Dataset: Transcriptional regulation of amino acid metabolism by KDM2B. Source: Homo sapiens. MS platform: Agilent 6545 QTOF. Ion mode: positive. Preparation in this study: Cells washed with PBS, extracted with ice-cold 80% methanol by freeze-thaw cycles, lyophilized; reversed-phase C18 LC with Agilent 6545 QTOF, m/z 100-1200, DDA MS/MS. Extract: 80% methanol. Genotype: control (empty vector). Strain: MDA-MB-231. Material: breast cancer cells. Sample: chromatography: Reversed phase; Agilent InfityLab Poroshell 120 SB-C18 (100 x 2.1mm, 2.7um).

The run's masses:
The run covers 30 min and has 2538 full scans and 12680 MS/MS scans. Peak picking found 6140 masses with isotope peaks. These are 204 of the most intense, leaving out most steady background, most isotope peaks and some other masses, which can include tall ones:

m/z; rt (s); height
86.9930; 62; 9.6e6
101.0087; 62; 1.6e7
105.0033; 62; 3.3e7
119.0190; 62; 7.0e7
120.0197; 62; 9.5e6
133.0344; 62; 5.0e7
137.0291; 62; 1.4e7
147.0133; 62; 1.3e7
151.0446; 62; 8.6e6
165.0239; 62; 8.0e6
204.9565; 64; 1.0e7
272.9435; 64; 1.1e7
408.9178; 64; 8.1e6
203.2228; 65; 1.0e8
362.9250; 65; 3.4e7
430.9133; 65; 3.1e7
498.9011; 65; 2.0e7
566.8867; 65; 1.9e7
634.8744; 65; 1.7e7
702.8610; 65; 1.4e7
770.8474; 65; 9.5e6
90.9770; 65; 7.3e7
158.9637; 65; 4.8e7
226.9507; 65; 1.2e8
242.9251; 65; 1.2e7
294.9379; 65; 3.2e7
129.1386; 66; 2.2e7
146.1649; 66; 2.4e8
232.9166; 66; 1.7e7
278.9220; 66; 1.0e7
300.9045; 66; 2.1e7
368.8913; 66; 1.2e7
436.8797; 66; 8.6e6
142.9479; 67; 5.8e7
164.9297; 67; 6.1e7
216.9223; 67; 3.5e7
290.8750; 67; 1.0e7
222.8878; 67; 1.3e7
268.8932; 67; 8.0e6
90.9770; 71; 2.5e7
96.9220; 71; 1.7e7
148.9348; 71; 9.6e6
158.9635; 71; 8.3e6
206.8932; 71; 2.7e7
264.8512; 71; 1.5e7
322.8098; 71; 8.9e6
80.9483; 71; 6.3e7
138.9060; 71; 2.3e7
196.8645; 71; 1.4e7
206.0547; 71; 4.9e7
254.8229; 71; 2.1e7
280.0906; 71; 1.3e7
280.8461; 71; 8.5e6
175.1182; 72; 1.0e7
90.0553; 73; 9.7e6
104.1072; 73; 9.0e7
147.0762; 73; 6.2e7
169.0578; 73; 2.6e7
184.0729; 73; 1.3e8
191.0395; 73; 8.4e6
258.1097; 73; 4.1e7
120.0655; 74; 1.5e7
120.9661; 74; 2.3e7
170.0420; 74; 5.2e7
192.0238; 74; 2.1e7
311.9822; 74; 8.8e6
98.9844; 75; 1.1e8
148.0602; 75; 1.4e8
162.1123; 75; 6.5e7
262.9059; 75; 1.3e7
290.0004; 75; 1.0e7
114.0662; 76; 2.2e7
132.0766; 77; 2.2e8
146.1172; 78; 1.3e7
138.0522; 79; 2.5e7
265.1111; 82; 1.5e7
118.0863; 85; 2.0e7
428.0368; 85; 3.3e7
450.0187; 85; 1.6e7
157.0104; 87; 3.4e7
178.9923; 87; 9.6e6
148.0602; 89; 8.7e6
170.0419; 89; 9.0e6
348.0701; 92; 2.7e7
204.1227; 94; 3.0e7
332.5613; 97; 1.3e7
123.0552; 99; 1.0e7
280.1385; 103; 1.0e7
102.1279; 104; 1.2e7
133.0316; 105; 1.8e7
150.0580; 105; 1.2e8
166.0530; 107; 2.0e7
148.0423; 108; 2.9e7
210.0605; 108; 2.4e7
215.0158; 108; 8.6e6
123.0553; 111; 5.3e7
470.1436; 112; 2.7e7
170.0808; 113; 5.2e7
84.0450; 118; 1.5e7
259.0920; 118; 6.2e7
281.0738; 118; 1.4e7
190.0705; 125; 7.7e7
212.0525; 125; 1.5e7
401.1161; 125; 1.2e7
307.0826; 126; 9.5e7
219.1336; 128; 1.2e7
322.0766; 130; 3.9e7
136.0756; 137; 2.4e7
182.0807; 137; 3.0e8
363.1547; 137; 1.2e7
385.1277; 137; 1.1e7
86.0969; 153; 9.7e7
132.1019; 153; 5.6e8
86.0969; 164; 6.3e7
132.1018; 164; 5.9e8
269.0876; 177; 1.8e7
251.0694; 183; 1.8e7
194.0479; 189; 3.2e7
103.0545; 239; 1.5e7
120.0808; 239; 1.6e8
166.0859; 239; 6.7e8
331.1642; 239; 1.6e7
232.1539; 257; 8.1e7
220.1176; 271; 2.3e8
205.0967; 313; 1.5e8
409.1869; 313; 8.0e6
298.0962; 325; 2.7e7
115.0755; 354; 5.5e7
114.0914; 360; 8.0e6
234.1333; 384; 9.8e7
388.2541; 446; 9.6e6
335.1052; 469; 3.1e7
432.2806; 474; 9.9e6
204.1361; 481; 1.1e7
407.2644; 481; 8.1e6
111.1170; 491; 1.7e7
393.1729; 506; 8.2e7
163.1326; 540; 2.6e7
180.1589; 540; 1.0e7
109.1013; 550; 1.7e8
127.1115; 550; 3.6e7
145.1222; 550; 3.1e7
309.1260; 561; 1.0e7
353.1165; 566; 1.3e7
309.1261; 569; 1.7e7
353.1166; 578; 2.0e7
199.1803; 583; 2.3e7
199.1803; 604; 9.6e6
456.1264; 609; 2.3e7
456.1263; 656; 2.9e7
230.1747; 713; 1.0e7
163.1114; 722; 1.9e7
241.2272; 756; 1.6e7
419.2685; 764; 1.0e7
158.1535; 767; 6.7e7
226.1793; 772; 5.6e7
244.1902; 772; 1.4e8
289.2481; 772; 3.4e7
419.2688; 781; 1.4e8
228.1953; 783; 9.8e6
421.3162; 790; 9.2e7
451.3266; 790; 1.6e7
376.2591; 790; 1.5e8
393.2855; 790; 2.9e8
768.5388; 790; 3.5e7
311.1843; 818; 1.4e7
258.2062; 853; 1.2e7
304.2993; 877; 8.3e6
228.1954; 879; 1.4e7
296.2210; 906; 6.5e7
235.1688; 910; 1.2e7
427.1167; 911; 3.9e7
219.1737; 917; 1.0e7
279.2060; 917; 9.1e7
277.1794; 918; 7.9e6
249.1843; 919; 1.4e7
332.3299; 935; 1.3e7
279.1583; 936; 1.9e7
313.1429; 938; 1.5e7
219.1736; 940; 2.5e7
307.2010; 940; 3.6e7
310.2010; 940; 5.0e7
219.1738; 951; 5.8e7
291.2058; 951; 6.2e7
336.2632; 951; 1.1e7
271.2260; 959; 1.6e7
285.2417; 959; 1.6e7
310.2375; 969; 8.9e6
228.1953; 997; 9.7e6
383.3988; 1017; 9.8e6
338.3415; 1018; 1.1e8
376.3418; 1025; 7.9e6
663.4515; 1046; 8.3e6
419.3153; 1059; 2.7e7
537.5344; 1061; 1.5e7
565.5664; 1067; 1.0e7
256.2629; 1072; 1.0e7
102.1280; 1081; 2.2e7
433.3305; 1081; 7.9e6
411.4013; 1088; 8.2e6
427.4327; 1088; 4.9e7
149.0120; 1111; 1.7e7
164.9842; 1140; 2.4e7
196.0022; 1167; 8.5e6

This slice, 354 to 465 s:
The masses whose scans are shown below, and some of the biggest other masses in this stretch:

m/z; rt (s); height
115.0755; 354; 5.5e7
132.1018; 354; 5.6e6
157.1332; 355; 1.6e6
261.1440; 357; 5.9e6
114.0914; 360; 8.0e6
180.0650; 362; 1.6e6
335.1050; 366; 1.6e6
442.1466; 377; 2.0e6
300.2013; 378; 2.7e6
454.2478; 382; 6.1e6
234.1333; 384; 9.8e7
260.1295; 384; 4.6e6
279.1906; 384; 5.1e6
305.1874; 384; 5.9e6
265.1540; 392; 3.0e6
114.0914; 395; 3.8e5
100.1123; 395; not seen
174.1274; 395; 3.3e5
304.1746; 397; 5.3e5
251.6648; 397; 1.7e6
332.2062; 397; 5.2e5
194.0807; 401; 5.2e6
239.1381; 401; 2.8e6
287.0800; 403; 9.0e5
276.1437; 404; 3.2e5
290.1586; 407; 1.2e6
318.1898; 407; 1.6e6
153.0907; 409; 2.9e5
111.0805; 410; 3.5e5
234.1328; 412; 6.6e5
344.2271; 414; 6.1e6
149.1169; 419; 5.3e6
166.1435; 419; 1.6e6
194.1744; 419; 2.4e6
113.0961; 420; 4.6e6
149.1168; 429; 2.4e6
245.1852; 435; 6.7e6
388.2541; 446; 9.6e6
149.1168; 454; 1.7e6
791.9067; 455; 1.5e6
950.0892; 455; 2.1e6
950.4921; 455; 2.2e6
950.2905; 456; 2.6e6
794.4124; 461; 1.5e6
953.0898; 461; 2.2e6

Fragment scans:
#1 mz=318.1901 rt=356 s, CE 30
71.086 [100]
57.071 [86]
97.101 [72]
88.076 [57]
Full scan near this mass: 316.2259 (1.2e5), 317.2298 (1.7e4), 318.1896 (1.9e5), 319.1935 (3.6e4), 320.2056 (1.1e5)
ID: Ion formula probably C15H28NO6+.
Peak assignments: 57.071 C4H9+ | 71.086 C5H11+ | 97.101 C7H13+

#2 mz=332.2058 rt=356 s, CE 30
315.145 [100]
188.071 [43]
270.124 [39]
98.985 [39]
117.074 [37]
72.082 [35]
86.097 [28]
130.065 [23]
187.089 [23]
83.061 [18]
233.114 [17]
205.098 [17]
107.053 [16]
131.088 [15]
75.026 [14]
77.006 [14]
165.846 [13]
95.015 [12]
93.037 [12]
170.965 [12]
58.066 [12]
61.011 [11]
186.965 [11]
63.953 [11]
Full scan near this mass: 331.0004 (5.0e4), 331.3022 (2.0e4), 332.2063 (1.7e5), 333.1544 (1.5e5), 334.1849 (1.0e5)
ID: Low-mass fragments fit 86.097 C5H12N+, 83.061 C4H7N2+. Possible markers: 86.097 (leucine or isoleucine immonium). No confident formula. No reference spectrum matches.

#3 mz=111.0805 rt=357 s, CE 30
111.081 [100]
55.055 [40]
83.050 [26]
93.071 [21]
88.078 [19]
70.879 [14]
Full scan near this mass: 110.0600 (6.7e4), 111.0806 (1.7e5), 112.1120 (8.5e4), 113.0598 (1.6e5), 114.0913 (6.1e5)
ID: Ion formula probably C7H11O+.
Peak assignments: 55.055 C4H7+ (C3H4O lost) | 83.050 C5H7O+ (C2H4 lost) | 93.071 C7H9+ (H2O lost) | 111.081 C7H11O+ (precursor)
Possible structures for C7H10O [M+H]+ (probability): 4-methylhexa-1,4-dien-3-one, C=CC(=O)C(C)=CC 8% | 6-methylbicyclo[3.1.0]hexan-3-one, CC1C2CC(=O)CC12 4% | hepta-1,4-dien-3-one, C=CC(=O)C=CCC 3% | cyclohepta-1,6-dien-1-ol, OC1=CCCCC=C1 3% | none of these 82%

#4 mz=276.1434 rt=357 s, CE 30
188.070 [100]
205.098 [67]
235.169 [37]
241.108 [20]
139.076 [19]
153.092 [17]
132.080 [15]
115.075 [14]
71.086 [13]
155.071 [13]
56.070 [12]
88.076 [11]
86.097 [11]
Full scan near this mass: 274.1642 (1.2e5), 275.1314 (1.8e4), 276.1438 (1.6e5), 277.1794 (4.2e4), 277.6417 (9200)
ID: Composition C12H22NO6+; not identified further. A better scan would help confirm this.

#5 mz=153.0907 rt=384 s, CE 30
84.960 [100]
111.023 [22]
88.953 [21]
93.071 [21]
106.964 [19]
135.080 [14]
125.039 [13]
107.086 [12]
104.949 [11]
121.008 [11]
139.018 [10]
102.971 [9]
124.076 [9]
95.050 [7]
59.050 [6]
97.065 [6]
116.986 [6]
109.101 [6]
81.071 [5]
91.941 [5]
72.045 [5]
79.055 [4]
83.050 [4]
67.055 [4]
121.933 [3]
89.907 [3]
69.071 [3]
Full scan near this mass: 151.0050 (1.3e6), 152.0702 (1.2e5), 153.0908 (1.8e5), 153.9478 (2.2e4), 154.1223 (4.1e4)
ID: Likely formula C9H12O2 ([M+H]+, ion C9H13O2+). Some main peaks are unassigned, so the spectrum may be mixed.

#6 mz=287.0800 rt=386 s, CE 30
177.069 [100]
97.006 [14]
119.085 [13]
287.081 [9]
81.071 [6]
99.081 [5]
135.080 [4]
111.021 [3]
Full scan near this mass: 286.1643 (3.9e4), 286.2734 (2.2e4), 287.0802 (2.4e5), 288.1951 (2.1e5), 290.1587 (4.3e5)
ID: [M+H]+ of C9H20O6P2, probably CCC1(COP(C)(=O)OC)COP(C)(=O)OC1. Likely class: Organooxygen compounds.
Peak assignments: 81.071 C6H9+ | 97.006 CH6O3P+ (C8H15O3P lost) | 99.081 C6H11O+ (C3H10O5P2 lost) | 119.085 C9H11+ | 135.080 C9H11O+ | 177.069 C7H14O3P+ (C2H7O3P lost) | 287.081 C9H21O6P2+ (precursor)
Possible structures for C9H20O6P2 [M+H]+ (probability): CCC1(COP(C)(=O)OC)COP(C)(=O)OC1 75% | none of these 25%

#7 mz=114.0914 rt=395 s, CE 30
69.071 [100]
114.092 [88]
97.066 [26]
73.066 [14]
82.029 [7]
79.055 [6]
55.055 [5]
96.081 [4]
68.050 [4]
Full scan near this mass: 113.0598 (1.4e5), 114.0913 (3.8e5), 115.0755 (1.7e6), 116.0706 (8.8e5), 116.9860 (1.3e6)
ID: Composition C6H12NO+; not identified further.
Peak assignments: 55.055 C4H7+ (C2H5NO lost) | 69.071 C5H9+ (CH3NO lost) | 73.066 C4H9O+ (C2H3N lost) | 79.055 C6H7+ (H2O + NH3 lost) | 97.066 C6H9O+ (NH3 lost) | 114.092 C6H12NO+ (precursor)

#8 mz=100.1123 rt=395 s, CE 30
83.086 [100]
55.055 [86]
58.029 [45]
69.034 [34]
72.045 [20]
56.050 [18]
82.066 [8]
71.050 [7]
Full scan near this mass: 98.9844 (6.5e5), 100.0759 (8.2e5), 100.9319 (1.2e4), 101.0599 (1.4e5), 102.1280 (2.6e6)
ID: Neutral losses: NH3 to 83.086, C2H7N to 55.055. Low-mass fragments fit 83.086 C6H11+. No confident formula. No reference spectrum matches.

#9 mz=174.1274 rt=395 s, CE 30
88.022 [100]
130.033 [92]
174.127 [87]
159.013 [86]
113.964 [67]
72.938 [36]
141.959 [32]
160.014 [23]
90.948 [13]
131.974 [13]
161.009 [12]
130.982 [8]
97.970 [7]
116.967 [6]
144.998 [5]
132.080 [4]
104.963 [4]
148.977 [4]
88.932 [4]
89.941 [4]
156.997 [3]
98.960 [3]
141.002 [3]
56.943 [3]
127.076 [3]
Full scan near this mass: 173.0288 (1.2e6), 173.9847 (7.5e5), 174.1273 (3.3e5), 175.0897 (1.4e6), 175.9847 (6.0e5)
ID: Ion formula probably C12H16N+. This ion alone may not settle the call. Some main peaks are unassigned, so the spectrum may be mixed. The spectrum may be mixed.

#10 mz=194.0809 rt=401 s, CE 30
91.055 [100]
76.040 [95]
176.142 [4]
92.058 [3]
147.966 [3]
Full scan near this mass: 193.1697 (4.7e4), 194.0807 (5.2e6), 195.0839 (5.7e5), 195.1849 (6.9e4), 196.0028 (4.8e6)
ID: C10H11NO3, seen as [M+H]+; assigned to Phenylacetylglycine, O=C(O)CNC(=O)Cc1ccccc1. Likely class: Carboxylic acids and derivatives.
Peak assignments: 76.040 C2H6NO2+ (C8H6O lost) | 91.055 C7H7+ benzyl/tropylium
Possible structures for C10H11NO3 [M+H]+ (probability): Phenylacetylglycine, O=C(O)CNC(=O)Cc1ccccc1 93% | none of these 7%

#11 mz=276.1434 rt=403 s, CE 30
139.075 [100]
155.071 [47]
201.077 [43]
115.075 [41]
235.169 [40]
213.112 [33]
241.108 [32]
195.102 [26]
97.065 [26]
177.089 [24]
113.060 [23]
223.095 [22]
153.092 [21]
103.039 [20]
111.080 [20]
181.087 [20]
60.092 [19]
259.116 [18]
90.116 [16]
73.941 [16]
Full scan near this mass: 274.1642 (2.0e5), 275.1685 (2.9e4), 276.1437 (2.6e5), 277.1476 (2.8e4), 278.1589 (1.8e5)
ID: Likely formula C12H18O6 ([M+NH4]+, ion C12H22NO6+).
Peak assignments: 97.065 C6H9O+ (C6H13NO5 lost) | 103.039 C4H7O3+ (C8H15NO3 lost) | 111.080 C7H11O+ (C5H11NO5 lost) | 113.060 C6H9O2+ (C6H13NO4 lost) | 115.075 C6H11O2+ (C6H11NO4 lost) | 139.075 C8H11O2+ (C4H11NO4 lost) | 153.092 C9H13O2+ (C3H9NO4 lost) | 155.071 C8H11O3+ (C4H11NO3 lost) | 181.087 C10H13O3+ | 195.102 C11H15O3+ | 201.077 C9H13O5+ (C3H9NO lost) | 241.108 C12H17O5+ (H2O + NH3 lost)

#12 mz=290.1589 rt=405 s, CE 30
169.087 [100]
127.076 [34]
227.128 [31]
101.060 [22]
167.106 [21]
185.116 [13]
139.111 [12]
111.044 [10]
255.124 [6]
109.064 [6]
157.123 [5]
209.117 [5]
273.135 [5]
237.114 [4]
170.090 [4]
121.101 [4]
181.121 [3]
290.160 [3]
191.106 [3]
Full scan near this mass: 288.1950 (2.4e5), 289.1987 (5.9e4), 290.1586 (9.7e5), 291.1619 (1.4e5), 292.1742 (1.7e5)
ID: Likely formula C13H20O6 ([M+NH4]+, ion C13H24NO6+).
Peak assignments: 101.060 C5H9O2+ (C8H15NO4 lost) | 109.064 C7H9O+ (C6H15NO5 lost) | 111.044 C6H7O2+ (C7H17NO4 lost) | 121.101 C9H13+ (C4H11NO6 lost) | 127.076 C7H11O2+ (C6H13NO4 lost) | 157.123 C9H17O2+ (C4H7NO4 lost) | 167.106 C10H15O2+ (C3H9NO4 lost) | 169.087 C9H13O3+ (C4H11NO3 lost) | 209.117 C12H17O3+ | 227.128 C12H19O4+ (CH5NO2 lost) | 237.114 C13H17O4+ (2 H2O + NH3 lost) | 255.124 C13H19O5+ (H2O + NH3 lost) | 273.135 C13H21O6+ (NH3 lost) | 290.160 C13H24NO6+ (precursor)
Possible structures for C13H20O6 [M+NH4]+ (probability): 6,8-dioxotridecanedioic acid, O=C(O)CCCCC(=O)CC(=O)CCCCC(=O)O 5% | CCC1CC(=O)OC(C)CC(=O)OC(C)CC(=O)O1 3% | CC(C)(CC(=O)CC(=O)CC(C)(C)C(=O)O)C(=O)O (in silico) 3% | none of these 89%

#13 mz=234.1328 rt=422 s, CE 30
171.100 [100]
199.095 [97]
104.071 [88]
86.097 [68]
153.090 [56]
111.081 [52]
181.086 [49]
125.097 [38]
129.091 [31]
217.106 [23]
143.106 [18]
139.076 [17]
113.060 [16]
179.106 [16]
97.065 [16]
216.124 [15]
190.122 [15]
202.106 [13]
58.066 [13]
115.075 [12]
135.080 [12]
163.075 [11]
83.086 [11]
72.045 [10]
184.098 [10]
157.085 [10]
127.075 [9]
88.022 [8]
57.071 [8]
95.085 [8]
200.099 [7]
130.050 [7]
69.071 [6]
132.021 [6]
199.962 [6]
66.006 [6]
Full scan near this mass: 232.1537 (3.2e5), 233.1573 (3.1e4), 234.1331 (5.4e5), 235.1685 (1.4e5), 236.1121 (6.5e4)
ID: Composition C10H20NO5+; not identified further.
Peak assignments: 57.071 C4H9+ (C6H11NO5 lost) | 69.071 C5H9+ (C5H11NO5 lost) | 83.086 C6H11+ (C4H9NO5 lost) | 95.085 C7H11+ (C3H9NO5 lost) | 97.065 C6H9O+ (C4H11NO4 lost) | 111.081 C7H11O+ (C3H9NO4 lost) | 113.060 C6H9O2+ (C4H11NO3 lost) | 115.075 C6H11O2+ (C4H9NO3 lost) | 125.097 C8H13O+ (C2H7NO4 lost) | 129.091 C7H13O2+ (C3H7NO3 lost) | 135.080 C9H11O+ | 139.076 C8H11O2+ | 163.075 C10H11O2+ | 181.086 C10H13O3+ (2 H2O + NH3 lost) | 184.098 C9H14NO3+ | 216.124 C10H18NO4+ (H2O lost)

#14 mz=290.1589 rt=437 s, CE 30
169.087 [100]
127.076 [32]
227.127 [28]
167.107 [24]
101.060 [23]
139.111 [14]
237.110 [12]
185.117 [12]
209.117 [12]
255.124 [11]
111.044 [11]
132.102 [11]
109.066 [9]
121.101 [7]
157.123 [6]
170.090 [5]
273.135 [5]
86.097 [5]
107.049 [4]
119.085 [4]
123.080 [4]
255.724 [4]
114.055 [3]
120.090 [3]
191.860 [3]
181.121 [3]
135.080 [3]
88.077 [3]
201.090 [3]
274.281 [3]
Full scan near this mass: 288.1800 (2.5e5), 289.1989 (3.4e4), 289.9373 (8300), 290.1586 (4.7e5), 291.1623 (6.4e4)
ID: Likely formula C13H20O6 ([M+NH4]+, ion C13H24NO6+).
Peak assignments: 101.060 C5H9O2+ (C8H15NO4 lost) | 107.049 C7H7O+ | 109.066 C7H9O+ (C6H15NO5 lost) | 111.044 C6H7O2+ (C7H17NO4 lost) | 119.085 C9H11+ | 121.101 C9H13+ (C4H11NO6 lost) | 123.080 C8H11O+ (C5H13NO5 lost) | 127.076 C7H11O2+ (C6H13NO4 lost) | 139.111 C9H15O+ (C4H9NO5 lost) | 157.123 C9H17O2+ (C4H7NO4 lost) | 167.107 C10H15O2+ (C3H9NO4 lost) | 169.087 C9H13O3+ (C4H11NO3 lost) | 209.117 C12H17O3+ | 255.124 C13H19O5+ (H2O + NH3 lost) | 273.135 C13H21O6+ (NH3 lost)
Possible structures for C13H20O6 [M+NH4]+ (probability): 6,8-dioxotridecanedioic acid, O=C(O)CCCCC(=O)CC(=O)CCCCC(=O)O 5% | CCC1CC(=O)OC(C)CC(=O)OC(C)CC(=O)O1 3% | CC(C)(CC(=O)CC(=O)CC(C)(C)C(=O)O)C(=O)O (in silico) 3% | none of these 89%

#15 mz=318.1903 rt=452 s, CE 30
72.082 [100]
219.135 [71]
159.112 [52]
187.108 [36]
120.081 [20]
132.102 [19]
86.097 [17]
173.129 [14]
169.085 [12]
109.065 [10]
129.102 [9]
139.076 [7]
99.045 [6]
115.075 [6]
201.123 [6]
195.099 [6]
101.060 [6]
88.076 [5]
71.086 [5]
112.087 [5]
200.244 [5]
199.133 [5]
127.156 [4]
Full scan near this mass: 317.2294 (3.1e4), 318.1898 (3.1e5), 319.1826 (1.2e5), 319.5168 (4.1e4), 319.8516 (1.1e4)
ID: Ion formula probably C15H28NO6+. A better scan would help confirm this.

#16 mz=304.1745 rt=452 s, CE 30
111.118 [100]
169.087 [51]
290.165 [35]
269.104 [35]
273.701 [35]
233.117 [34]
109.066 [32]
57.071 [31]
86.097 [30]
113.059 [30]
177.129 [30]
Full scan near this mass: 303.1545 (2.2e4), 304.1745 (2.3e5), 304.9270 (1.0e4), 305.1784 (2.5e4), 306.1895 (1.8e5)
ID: Ion formula probably C14H26NO6+.
Peak assignments: 57.071 C4H9+ | 86.097 C5H12N+ | 109.066 C7H9O+ (C7H17NO5 lost) | 111.118 C8H15+ (C6H11NO6 lost) | 113.059 C6H9O2+ (C8H17NO4 lost) | 169.087 C9H13O3+ (C5H13NO3 lost) | 177.129 C12H17O+
Possible structures for C14H22O6 [M+NH4]+ (probability): C=C(C)C(=O)OCCOCCOCCOC(=O)C(=C)C 12% | none of these 88%

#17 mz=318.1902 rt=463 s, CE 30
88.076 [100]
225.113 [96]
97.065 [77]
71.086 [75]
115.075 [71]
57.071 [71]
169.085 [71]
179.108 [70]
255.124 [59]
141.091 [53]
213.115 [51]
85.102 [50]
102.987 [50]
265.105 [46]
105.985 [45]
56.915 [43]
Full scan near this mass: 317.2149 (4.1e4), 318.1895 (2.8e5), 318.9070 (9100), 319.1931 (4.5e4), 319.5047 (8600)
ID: Ion formula probably C15H28NO6+. A better scan would help confirm this.
Peak assignments: 57.071 C4H9+ | 71.086 C5H11+ | 85.102 C6H13+ | 88.076 C4H10NO+ | 97.065 C6H9O+ | 115.075 C6H11O2+ | 141.091 C8H13O2+ (C7H15NO4 lost) | 213.115 C14H15NO+• | 225.113 C12H17O4+ | 255.124 C13H19O5+

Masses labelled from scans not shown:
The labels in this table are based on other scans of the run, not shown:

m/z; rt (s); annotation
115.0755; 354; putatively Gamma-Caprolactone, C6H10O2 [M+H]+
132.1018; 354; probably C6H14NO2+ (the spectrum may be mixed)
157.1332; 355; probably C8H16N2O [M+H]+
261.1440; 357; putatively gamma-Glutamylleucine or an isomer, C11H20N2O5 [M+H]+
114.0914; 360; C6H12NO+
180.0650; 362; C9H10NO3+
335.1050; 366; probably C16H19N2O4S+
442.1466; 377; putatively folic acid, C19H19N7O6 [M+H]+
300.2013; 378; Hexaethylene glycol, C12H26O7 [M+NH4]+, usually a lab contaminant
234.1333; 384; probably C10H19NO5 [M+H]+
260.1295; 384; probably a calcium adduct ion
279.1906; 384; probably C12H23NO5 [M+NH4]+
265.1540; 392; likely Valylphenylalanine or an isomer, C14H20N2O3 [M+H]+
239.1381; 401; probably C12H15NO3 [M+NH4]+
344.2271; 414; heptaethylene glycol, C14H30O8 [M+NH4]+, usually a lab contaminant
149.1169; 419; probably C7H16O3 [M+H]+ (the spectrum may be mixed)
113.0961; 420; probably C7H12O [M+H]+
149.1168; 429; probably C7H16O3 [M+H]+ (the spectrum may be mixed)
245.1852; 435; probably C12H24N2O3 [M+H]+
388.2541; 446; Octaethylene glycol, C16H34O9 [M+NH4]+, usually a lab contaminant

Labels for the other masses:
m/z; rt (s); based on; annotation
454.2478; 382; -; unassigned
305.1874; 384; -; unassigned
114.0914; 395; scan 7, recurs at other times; C6H12NO+ (perhaps background, or a peak's tail)
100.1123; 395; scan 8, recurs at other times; unassigned (perhaps background, or a peak's tail)
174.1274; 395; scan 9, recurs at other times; tentatively C12H16N+ (the spectrum may be mixed) (perhaps background, or a peak's tail)
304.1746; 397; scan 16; tentatively C14H26NO6+
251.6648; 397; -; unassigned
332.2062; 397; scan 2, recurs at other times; unassigned (perhaps background, or a peak's tail)
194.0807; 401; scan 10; Phenylacetylglycine, C10H11NO3 [M+H]+
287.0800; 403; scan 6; likely CCC1(COP(C)(=O)OC)COP(C)(=O)OC1, C9H20O6P2 [M+H]+, usually a lab contaminant
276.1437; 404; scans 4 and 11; probably C12H18O6 [M+NH4]+
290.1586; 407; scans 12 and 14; probably C13H20O6 [M+NH4]+
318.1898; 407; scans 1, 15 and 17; tentatively C15H28NO6+
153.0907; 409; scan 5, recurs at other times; probably C9H12O2 [M+H]+ (the spectrum may be mixed) (perhaps background, or a peak's tail)
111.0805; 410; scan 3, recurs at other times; tentatively C7H11O+ (perhaps background, or a peak's tail)
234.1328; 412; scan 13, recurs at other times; C10H20NO5+ (perhaps background, or a peak's tail)
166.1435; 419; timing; probably [M+NH4]+ of the molecule that gives 149.1169 (C7H16O3)
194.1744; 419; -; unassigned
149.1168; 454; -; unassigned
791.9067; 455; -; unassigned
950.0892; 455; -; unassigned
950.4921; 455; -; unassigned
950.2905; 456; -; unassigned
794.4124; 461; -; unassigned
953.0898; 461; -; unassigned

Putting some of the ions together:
- At 419 s, 2 masses probably come from one molecule, C7H16O3: 149.1169 [M+H]+ and 166.1435 [M+NH4]+.